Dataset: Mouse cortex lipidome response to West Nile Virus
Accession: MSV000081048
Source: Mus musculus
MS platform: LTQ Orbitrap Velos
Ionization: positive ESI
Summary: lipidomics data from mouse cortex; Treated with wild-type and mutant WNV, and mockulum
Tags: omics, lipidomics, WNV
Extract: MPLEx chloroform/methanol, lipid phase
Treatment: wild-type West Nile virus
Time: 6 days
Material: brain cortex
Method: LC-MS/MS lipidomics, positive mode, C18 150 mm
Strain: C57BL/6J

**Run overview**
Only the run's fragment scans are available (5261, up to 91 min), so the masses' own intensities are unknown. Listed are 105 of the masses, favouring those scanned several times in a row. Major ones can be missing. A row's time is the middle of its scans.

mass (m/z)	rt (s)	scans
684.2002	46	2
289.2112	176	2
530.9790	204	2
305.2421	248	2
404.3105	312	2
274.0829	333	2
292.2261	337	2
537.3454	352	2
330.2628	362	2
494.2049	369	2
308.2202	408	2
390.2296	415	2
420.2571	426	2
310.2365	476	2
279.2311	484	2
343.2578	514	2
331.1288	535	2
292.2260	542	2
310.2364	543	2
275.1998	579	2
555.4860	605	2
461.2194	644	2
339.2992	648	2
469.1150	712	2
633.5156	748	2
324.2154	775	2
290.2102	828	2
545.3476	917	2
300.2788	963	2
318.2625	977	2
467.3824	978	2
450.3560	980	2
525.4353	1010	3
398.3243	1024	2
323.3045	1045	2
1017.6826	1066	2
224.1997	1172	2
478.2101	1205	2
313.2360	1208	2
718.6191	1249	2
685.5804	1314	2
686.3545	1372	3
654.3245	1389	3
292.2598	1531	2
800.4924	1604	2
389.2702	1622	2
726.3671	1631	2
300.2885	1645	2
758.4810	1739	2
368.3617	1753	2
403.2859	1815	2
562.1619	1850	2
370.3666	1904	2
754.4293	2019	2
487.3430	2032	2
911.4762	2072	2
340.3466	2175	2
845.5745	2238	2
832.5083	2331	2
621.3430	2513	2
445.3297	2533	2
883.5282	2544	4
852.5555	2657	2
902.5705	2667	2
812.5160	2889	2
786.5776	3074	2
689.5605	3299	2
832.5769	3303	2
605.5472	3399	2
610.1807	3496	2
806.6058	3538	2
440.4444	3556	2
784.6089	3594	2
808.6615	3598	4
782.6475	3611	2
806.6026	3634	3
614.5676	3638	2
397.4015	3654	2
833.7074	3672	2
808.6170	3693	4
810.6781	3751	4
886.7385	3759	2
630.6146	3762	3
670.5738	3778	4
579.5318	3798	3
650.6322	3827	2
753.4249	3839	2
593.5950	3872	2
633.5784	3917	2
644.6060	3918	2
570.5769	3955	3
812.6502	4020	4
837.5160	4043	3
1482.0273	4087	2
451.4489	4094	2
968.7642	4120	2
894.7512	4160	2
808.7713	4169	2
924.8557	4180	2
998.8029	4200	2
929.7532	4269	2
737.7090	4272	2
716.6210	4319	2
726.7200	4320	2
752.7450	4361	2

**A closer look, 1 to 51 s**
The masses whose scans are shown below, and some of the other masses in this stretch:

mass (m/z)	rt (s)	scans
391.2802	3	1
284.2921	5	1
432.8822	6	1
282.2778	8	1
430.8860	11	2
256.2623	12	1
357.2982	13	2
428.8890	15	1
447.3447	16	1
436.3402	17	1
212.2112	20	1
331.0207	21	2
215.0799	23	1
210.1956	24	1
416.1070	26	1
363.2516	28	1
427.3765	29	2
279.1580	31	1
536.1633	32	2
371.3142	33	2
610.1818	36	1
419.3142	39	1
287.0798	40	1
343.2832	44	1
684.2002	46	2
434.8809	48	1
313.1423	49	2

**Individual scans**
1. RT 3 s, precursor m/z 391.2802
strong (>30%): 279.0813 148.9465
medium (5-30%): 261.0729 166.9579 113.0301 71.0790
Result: Ion formula probably C24H39O4+. A better scan would help confirm this. Much of the strong signal is not assigned to this ion.

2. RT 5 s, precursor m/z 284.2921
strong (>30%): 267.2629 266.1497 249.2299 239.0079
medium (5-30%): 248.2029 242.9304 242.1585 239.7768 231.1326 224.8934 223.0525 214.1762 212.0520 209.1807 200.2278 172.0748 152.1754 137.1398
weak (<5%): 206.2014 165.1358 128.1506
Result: Ion formula probably C18H38NO+. A better scan would help confirm this.

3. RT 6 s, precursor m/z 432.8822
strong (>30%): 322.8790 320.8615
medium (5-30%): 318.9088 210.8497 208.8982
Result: Reads as inorganic or metal-containing ion. A better scan would help confirm this.

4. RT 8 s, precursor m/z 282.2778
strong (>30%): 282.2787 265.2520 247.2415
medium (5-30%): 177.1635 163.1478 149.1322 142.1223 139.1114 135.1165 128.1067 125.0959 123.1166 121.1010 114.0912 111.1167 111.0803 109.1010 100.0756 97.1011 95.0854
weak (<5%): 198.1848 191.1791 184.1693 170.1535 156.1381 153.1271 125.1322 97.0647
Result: Tentatively the lipid FA 18:1 amide (C18H35NO, [M+H]+).
Peak formulas, by exact mass:
- 95.0854 = C7H11+
- 97.0647 = C6H9O+
- 97.1011 = C7H13+
- 100.0756 = C5H10NO+
- 109.1010 = C8H13+
- 111.0803 = C7H11O+
- 111.1167 = C8H15+
- 114.0912 = C6H12NO+
- 121.1010 = C9H13+
- 123.1166 = C9H15+
- 125.0959 = C8H13O+
- 125.1322 = C9H17+
- 128.1067 = C7H14NO+
- 135.1165 = C10H15+
- 139.1114 = C9H15O+
- 142.1223 = C8H16NO+
- 149.1322 = C11H17+
- 153.1271 = C10H17O+
- 156.1381 = C9H18NO+
- 170.1535 = C10H20NO+
- 184.1693 = C11H22NO+
- 198.1848 = C12H24NO+
- 247.2415 = C18H31+
- 265.2520 = C18H33O+
- 282.2787 = precursor

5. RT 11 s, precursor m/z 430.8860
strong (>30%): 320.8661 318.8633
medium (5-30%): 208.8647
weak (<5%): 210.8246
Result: Reads as inorganic or metal-containing ion. A better scan would help confirm this.

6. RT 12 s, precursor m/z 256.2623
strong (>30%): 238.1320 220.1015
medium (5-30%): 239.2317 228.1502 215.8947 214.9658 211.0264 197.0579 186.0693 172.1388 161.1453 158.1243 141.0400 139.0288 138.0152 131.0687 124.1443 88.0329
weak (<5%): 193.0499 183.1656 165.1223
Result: Ion formula probably C16H34NO+. Much of the strong signal is not assigned to this ion.

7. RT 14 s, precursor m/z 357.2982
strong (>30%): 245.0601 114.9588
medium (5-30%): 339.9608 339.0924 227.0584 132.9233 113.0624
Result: Composition C21H41O4+; not identified further. A better scan would help confirm this. Much of the strong signal is not assigned to this ion.

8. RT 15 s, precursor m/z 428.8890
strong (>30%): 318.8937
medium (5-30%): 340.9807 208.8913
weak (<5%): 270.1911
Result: Reads as inorganic or metal-containing ion.

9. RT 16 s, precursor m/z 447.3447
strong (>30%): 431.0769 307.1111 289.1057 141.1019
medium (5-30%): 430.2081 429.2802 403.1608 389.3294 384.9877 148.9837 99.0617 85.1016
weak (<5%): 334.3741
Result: Low-mass fragments fit 141.1019 C7H13N2O+, 85.1016 C6H13+. No formula scored well. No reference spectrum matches.

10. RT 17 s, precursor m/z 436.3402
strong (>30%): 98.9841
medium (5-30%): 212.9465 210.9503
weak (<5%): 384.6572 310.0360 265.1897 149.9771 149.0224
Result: Ion formula probably C26H46NO4+. A better scan would help confirm this. Much of the strong signal is not assigned to this ion.

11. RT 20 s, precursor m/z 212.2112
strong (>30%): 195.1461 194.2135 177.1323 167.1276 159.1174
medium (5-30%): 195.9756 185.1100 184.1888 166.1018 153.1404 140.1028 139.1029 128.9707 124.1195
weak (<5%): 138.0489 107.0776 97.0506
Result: Ion formula probably C12H26N3+. A better scan would help confirm this. Much of the strong signal is not assigned to this ion.

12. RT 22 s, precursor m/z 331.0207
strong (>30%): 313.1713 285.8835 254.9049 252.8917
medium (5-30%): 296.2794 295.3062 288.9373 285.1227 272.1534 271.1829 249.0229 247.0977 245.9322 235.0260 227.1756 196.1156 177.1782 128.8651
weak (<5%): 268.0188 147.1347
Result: Reads as inorganic or metal-containing ion. A better scan would help confirm this.

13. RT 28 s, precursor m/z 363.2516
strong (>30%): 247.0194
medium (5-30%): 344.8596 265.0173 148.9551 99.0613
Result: Ion formula probably C22H35O4+. A better scan would help confirm this. Much of the strong signal is not assigned to this ion.

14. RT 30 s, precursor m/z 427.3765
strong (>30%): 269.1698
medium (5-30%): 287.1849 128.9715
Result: Composition C26H51O4+; not identified further. A better scan would help confirm this. Much of the strong signal is not assigned to this ion.

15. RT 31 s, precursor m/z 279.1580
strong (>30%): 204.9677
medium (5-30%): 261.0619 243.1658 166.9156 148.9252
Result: Composition C16H23O4+; not identified further. A better scan would help confirm this. Much of the strong signal is not assigned to this ion.

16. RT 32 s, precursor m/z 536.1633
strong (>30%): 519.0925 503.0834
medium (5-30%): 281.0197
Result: Reads as siloxane background ion. A better scan would help confirm this.

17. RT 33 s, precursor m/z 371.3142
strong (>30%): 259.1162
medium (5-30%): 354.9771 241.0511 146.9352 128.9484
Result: Composition C22H43O4+; not identified further. A better scan would help confirm this. Much of the strong signal is not assigned to this ion.

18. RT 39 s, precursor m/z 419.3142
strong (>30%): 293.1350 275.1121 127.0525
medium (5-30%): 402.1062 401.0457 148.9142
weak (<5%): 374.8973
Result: Ion formula probably C26H43O4+. A better scan would help confirm this. Much of the strong signal is not assigned to this ion.

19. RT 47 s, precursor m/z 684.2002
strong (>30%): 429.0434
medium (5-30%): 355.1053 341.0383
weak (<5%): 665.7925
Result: Reads as siloxane background ion. A better scan would help confirm this.

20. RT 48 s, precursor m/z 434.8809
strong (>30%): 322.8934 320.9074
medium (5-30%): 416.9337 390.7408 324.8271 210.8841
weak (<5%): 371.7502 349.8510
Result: Reads as inorganic or metal-containing ion.

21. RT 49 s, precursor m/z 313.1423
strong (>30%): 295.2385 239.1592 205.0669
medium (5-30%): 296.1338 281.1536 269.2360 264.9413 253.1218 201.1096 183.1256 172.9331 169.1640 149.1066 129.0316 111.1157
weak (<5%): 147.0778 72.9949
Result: Ion formula probably C19H21O4+. A better scan would help confirm this. Much of the strong signal is not assigned to this ion.

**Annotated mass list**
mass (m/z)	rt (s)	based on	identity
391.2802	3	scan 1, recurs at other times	tentatively C24H39O4+ (the spectrum may be mixed) (perhaps background, or a peak's tail)
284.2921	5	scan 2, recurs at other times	tentatively C18H38NO+ (perhaps background, or a peak's tail)
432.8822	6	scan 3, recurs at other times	probably an inorganic or metal-containing ion (perhaps background, or a peak's tail)
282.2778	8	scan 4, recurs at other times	tentatively FA 18:1 amide, C18H35NO [M+H]+, usually a lab contaminant (perhaps background, or a peak's tail)
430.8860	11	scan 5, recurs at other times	probably an inorganic or metal-containing ion (perhaps background, or a peak's tail)
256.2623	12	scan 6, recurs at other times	tentatively C16H34NO+ (the spectrum may be mixed) (perhaps background, or a peak's tail)
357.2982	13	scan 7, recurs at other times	probably C21H41O4+ (the spectrum may be mixed) (perhaps background, or a peak's tail)
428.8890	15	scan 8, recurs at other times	probably an inorganic or metal-containing ion (perhaps background, or a peak's tail)
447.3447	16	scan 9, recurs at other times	unknown (perhaps background, or a peak's tail)
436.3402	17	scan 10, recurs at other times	tentatively C26H46NO4+ (the spectrum may be mixed) (perhaps background, or a peak's tail)
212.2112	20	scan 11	tentatively C12H26N3+ (the spectrum may be mixed)
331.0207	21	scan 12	probably an inorganic or metal-containing ion
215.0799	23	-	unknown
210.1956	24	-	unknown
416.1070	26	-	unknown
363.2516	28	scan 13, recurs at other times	tentatively C22H35O4+ (the spectrum may be mixed) (perhaps background, or a peak's tail)
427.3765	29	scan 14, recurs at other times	probably C26H51O4+ (the spectrum may be mixed) (perhaps background, or a peak's tail)
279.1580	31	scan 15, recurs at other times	probably C16H23O4+ (the spectrum may be mixed) (perhaps background, or a peak's tail)
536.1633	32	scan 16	probably a siloxane background ion
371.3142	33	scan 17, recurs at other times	probably C22H43O4+ (the spectrum may be mixed) (perhaps background, or a peak's tail)
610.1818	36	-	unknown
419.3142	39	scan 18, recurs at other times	tentatively C26H43O4+ (the spectrum may be mixed) (perhaps background, or a peak's tail)
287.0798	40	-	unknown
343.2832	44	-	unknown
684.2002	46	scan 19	probably a siloxane background ion
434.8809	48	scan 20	probably an inorganic or metal-containing ion
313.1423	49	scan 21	tentatively C19H21O4+ (the spectrum may be mixed)